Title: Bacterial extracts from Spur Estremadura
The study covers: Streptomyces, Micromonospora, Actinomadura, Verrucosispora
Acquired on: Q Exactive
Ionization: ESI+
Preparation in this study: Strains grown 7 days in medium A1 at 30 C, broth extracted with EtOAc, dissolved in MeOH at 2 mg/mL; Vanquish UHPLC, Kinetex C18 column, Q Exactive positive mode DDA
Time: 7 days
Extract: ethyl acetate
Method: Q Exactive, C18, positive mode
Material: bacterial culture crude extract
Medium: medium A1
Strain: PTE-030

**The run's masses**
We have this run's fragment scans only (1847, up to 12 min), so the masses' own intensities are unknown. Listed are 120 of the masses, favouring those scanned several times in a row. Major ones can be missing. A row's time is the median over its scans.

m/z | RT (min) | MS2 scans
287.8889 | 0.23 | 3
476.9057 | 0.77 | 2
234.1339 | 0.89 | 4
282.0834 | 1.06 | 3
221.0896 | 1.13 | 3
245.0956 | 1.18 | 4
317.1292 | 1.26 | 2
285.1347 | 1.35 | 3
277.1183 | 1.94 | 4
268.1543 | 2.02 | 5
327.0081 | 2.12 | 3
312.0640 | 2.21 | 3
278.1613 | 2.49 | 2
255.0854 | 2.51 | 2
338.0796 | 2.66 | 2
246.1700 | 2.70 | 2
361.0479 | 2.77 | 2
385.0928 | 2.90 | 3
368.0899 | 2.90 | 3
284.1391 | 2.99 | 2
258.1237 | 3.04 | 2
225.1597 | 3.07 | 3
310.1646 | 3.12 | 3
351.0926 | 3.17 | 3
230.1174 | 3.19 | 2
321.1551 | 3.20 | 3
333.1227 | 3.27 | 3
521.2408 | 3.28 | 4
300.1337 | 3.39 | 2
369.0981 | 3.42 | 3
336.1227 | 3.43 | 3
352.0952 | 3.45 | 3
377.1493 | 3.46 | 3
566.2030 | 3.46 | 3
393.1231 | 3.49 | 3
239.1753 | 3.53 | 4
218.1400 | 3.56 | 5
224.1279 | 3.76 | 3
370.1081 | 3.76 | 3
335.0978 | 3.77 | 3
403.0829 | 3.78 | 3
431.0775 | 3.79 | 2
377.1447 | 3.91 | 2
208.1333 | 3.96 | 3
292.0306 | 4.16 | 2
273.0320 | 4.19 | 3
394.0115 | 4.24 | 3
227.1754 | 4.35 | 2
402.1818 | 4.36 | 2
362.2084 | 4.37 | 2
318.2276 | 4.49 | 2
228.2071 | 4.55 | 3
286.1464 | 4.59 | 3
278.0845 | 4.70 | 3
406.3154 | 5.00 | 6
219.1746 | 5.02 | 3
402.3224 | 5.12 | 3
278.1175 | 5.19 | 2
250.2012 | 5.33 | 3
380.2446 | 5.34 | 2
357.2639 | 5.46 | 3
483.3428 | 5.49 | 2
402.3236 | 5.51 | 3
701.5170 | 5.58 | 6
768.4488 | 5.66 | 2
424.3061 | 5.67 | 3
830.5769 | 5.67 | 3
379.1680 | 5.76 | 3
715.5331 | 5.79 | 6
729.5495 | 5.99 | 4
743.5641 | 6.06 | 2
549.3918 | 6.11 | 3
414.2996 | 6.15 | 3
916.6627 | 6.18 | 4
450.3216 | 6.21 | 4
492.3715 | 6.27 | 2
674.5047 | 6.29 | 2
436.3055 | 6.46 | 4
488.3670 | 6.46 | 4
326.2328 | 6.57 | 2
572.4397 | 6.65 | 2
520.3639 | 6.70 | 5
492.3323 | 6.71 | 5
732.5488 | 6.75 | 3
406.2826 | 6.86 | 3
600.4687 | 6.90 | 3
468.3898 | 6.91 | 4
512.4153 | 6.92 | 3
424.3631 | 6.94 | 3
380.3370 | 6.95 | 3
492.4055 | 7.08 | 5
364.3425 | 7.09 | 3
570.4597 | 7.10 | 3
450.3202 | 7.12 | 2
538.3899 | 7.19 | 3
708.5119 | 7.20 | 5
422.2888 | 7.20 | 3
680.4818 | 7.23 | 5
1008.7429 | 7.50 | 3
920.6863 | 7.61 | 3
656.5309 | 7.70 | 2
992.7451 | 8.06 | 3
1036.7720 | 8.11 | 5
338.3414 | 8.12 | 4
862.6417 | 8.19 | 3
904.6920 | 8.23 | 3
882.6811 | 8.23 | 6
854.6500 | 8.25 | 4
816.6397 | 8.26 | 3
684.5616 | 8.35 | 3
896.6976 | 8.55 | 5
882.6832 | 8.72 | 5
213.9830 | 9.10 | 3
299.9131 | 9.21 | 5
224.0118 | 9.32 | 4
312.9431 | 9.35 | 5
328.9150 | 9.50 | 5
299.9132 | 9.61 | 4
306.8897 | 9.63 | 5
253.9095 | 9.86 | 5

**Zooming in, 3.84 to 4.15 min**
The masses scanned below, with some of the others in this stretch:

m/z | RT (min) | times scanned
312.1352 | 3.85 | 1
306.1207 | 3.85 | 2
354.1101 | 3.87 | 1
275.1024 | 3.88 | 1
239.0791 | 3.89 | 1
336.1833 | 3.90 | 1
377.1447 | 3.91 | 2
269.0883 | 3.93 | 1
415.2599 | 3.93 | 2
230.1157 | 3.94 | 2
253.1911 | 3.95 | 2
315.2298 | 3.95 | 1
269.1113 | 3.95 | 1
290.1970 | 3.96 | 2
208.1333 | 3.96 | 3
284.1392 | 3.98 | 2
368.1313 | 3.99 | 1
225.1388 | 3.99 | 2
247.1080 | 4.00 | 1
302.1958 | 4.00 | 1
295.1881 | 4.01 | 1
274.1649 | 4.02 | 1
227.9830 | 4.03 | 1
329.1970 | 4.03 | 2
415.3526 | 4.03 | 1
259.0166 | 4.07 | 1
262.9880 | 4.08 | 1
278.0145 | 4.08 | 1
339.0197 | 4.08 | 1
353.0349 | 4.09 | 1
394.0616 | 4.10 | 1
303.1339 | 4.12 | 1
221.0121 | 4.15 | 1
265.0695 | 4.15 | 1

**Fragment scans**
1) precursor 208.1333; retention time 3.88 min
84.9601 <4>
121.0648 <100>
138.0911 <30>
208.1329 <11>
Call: Ion formula C12H18NO2+; adduct and structure open.
Peaks: 208.1329 precursor; 138.0911 C8H12NO+ (C4H6O lost); 121.0648 C8H9O+ (C4H9NO lost)

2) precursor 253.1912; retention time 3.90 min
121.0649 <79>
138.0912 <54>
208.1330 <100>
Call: Ion formula C14H25N2O2+; adduct and structure open. Class: Phenols.
Peaks: 208.1330 C12H18NO2+ (C2H7N lost); 138.0912 C8H12NO+; 121.0649 C8H9O+

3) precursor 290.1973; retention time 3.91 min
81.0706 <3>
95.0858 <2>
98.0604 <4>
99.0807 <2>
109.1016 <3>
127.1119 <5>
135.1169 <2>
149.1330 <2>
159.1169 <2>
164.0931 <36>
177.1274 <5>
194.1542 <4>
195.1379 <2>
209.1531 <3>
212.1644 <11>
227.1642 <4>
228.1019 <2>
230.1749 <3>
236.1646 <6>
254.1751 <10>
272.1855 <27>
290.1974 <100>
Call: Precursor loses 2 H2O to 254.1751, 3 H2O to 236.1646. Fragments with one fitting formula: 127.1119 C8H15O+, 109.1016 C8H13+, 98.0604 C5H8NO+, 81.0706 C6H9+. No formula scored well. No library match.

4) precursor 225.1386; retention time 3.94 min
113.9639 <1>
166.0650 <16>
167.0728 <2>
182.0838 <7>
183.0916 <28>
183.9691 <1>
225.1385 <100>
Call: Ion C15H17N2+, likely [M+H]+ of C15H16N2; structure open.
Peaks: 225.1385 precursor; 183.0916 C12H11N2+ (C3H6 lost); 182.0838 C12H10N2+•; 166.0650 C12H8N+ (C3H9N lost)

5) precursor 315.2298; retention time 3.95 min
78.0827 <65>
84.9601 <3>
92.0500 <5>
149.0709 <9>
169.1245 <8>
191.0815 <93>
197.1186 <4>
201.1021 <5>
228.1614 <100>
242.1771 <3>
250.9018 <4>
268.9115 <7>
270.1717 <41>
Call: Precursor loses C2H7N to 270.1717. Fragments with one fitting formula: 92.0500 C6H6N+. No formula scored well. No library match.

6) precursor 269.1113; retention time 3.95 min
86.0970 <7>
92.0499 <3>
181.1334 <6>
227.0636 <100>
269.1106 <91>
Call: Precursor loses C3H6 to 227.0636. Fragments with one fitting formula: 86.0970 C5H12N+. Tentative formulas, best first: C16H17N2S+ 0.63. If right, neutral C16H16N2S, [M+H]+. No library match.

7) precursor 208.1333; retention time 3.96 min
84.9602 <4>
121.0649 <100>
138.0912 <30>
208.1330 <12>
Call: Ion formula C12H18NO2+; adduct and structure open.
Peaks: 208.1330 precursor; 138.0912 C8H12NO+ (C4H6O lost); 121.0649 C8H9O+ (C4H9NO lost)

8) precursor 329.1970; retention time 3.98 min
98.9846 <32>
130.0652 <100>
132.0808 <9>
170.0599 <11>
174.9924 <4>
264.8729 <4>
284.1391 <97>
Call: Precursor loses C2H7N to 284.1391. Fragments with one fitting formula: 132.0808 C9H10N+, 130.0652 C9H8N+. No formula scored well. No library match.

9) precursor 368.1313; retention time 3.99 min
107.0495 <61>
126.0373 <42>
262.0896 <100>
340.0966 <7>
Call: Tentative formulas, best first: C21H22NO3S+ 0.89. If right, neutral C21H21NO3S, [M+H]+. If C21H22NO3S+: assigned product ions: 262.0896 C14H16NO2S+, 126.0373 C6H8NS+, 107.0495 C7H7O+. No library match.

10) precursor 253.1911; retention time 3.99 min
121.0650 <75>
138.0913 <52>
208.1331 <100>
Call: Ion formula C14H25N2O2+; adduct and structure open. Class: Phenols.
Peaks: 208.1331 C12H18NO2+ (C2H7N lost); 138.0913 C8H12NO+; 121.0650 C8H9O+

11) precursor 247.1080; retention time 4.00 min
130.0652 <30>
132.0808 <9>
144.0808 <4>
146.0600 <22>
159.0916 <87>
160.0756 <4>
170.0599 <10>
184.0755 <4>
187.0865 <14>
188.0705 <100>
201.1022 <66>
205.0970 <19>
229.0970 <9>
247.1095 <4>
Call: C13H14N2O3, seen as [M+H]+. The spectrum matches N-Acetyltryptophan, CC(=O)NC(Cc1c[nH]c2ccccc12)C(=O)O (MSI level 2).
Peaks: 247.1095 precursor; 229.0970 C13H13N2O2+ (H2O lost); 205.0970 C11H13N2O2+ (C2H2O lost); 201.1022 C12H13N2O+ (CH2O2 lost); 188.0705 C11H10NO2+ (piece *C(Cc1c[nH]c2ccccc12)C(=O)O); 187.0865 C11H11N2O+ (C2H4O2 lost); 184.0755 C12H10NO+ (CH5NO2 lost); 170.0599 C11H8NO+ (C2H7NO2 lost); 160.0756 C10H10NO+ (C3H5NO2 lost); 159.0916 C10H11N2+ tryptophan immonium; 146.0600 C9H8NO+; 144.0808 C10H10N+; 132.0808 C9H10N+ (piece *Cc1c[nH]c2ccccc12); 130.0652 C9H8N+ indolylmethyl (quinolinium)

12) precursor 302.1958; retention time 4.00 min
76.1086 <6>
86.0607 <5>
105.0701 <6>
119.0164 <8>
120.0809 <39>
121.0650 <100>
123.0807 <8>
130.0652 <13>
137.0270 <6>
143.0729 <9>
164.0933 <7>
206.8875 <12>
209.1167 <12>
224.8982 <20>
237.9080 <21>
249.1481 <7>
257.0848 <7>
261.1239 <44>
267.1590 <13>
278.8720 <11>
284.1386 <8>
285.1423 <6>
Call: Ion formula probably C15H28NO5+.
Peaks: 267.1590 C15H23O4+ (H2O + NH3 lost); 249.1481 C15H21O3+ (2 H2O + NH3 lost); 209.1167 C12H17O3+; 130.0652 C9H8N+; 123.0807 C8H11O+; 121.0650 C8H9O+; 120.0809 C8H10N+; 105.0701 C8H9+; 86.0607 C4H8NO+

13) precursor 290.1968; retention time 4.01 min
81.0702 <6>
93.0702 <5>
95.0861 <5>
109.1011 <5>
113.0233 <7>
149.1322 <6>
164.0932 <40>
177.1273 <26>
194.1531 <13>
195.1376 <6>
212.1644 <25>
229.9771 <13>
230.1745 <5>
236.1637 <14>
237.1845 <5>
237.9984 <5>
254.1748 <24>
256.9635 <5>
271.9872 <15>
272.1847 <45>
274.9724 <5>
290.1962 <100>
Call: Precursor loses 2 H2O to 254.1748, C2H4O2 to 230.1745. Fragments with one fitting formula: 109.1011 C8H13+, 95.0861 C7H11+, 81.0702 C6H9+. No formula scored well. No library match.

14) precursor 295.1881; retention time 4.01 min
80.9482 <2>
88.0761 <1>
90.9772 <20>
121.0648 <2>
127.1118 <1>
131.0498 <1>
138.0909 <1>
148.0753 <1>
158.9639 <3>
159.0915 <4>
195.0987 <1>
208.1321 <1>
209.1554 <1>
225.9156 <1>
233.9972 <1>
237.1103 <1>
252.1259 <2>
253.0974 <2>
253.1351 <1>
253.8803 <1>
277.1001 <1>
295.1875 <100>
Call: Likely inorganic or metal-containing ion. This scan alone may not settle the call.

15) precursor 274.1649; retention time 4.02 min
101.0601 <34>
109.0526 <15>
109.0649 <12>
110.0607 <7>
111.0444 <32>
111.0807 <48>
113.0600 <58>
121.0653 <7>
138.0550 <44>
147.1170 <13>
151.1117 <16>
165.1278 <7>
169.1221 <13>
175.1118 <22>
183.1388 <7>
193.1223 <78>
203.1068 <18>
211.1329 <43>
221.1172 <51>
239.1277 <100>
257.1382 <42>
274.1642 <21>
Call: Ion formula C13H24NO5+; adduct and structure open.
Peaks: 274.1642 precursor; 257.1382 C13H21O5+ (NH3 lost); 239.1277 C13H19O4+ (H2O + NH3 lost); 221.1172 C13H17O3+ (2 H2O + NH3 lost); 211.1329 C12H19O3+ (CH5NO2 lost); 203.1068 C13H15O2+; 193.1223 C12H17O2+; 183.1388 C11H19O2+ (C2H5NO3 lost); 175.1118 C12H15O+; 169.1221 C10H17O2+; 165.1278 C11H17O+; 151.1117 C10H15O+; 147.1170 C11H15+; 121.0653 C8H9O+; 113.0600 C6H9O2+; 111.0807 C7H11O+; 111.0444 C6H7O2+; 109.0649 C7H9O+; 101.0601 C5H9O2+

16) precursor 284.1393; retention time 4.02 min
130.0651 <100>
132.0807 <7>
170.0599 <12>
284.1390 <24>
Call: Putatively cyclo(L-Trp-L-Pro) (C16H17N3O2, [M+H]+): O=C1NC(Cc2c[nH]c3ccccc23)C(=O)N2CCCC12.
Peaks: 284.1390 precursor; 170.0599 C11H8NO+; 132.0807 C9H10N+ (piece *Cc1c[nH]c2ccccc12); 130.0651 C9H8N+ indolylmethyl (quinolinium)

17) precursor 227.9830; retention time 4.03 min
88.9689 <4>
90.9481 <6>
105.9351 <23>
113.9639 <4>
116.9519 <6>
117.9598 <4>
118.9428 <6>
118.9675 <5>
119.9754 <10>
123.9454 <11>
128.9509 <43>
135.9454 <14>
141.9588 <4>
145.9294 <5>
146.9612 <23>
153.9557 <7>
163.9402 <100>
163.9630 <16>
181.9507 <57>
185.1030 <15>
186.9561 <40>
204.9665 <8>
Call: Likely inorganic or metal-containing ion.

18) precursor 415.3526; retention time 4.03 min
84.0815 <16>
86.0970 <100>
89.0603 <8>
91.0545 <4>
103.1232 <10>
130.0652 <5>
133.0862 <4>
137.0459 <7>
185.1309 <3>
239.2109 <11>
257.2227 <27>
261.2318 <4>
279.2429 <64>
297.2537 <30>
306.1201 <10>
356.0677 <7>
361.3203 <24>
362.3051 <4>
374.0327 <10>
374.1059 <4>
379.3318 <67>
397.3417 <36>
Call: Ion formula probably C23H47N2O4+.
Peaks: 397.3417 C23H45N2O3+ (H2O lost); 379.3318 C23H43N2O2+ (2 H2O lost); 362.3051 C23H40NO2+ (2 H2O + NH3 lost); 361.3203 C23H41N2O+ (3 H2O lost); 297.2537 C17H33N2O2+; 257.2227 C14H29N2O2+; 239.2109 C14H27N2O+; 130.0652 C9H8N+; 103.1232 C5H15N2+; 86.0970 C5H12N+; 84.0815 C5H10N+

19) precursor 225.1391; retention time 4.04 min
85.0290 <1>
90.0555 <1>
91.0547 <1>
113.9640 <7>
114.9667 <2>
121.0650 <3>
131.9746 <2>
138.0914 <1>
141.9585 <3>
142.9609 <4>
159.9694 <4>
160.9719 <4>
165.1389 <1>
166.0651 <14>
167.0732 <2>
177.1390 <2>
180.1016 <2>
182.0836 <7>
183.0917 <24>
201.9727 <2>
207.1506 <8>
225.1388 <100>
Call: Ion C15H17N2+, likely [M+H]+ of C15H16N2; structure open. Class: Indoles and derivatives.
Peaks: 225.1388 precursor; 183.0917 C12H11N2+ (C3H6 lost); 182.0836 C12H10N2+•; 166.0651 C12H8N+ (C3H9N lost); 91.0547 C7H7+

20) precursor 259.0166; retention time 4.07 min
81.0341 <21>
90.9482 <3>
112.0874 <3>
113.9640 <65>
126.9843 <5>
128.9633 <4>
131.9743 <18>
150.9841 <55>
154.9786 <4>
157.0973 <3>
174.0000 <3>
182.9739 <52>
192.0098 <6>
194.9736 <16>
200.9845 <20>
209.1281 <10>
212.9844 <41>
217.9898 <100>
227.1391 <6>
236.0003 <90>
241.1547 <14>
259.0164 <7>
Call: Likely inorganic or metal-containing ion.

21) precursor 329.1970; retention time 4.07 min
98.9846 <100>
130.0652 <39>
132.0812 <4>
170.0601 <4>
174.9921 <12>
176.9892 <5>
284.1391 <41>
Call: Precursor loses C2H7N to 284.1391. Fragments with one fitting formula: 130.0652 C9H8N+. No formula scored well. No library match.

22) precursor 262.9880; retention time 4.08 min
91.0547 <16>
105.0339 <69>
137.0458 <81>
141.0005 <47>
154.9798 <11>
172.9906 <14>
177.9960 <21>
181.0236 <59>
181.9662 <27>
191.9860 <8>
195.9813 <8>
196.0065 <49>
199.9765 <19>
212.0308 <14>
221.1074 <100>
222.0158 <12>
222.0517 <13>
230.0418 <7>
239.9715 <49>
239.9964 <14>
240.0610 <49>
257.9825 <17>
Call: No formula scored well. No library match.

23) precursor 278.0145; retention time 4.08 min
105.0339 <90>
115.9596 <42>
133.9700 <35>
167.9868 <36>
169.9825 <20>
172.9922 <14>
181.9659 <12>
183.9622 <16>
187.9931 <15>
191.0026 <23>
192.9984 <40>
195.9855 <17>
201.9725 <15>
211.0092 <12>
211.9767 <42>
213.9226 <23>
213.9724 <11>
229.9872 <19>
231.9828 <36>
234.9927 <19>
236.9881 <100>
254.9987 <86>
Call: No formula scored well. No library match.

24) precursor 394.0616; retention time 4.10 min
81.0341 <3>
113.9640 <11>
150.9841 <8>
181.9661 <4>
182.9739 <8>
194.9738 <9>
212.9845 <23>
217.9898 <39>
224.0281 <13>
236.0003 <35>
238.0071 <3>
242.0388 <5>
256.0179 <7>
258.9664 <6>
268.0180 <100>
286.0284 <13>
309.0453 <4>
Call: Tentative formulas, best first: C17H17ClN3O4S+ 0.20. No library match.

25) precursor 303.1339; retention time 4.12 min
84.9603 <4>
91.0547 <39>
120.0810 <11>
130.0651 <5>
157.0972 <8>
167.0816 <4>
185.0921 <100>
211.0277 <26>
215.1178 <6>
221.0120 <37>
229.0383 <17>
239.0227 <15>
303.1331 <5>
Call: Ion C16H19N2O4+, likely [M+H]+ of C16H18N2O4; structure open.
Peaks: 303.1331 precursor; 215.1178 C13H15N2O+ (C3H4O3 lost); 185.0921 C8H13N2O3+; 157.0972 C7H13N2O2+; 130.0651 C9H8N+; 120.0810 C8H10N+; 91.0547 C7H7+

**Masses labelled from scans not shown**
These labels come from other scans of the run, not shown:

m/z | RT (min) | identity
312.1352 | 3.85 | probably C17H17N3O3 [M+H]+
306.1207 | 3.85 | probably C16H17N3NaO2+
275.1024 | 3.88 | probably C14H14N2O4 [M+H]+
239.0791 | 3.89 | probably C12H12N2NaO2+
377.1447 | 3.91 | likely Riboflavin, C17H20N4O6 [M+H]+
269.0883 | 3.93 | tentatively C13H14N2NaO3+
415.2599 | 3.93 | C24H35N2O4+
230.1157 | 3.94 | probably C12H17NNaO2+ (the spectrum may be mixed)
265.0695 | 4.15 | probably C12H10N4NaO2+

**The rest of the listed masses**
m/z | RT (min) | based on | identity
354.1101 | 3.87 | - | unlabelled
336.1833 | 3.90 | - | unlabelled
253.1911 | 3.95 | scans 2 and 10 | C14H25N2O2+
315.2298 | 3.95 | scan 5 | unlabelled
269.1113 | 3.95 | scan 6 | unlabelled
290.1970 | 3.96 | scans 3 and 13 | unlabelled
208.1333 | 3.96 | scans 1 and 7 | C12H18NO2+
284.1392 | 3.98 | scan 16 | putatively cyclo(L-Trp-L-Pro), C16H17N3O2 [M+H]+
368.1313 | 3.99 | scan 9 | unlabelled
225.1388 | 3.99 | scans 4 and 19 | probably C15H16N2 [M+H]+
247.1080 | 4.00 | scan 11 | putatively N-Acetyltryptophan, C13H14N2O3 [M+H]+
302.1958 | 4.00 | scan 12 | tentatively C15H28NO5+
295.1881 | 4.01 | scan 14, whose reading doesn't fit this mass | unlabelled
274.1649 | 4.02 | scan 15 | C13H24NO5+
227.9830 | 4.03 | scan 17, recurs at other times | probably an inorganic or metal-containing ion (perhaps background, or a peak's tail)
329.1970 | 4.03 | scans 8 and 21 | unlabelled
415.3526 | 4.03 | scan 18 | tentatively C23H47N2O4+
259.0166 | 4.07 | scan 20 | probably an inorganic or metal-containing ion
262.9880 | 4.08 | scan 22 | unlabelled
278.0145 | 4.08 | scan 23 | unlabelled
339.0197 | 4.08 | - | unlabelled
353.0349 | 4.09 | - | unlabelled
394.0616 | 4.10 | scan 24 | unlabelled
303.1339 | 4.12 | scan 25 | probably C16H18N2O4 [M+H]+
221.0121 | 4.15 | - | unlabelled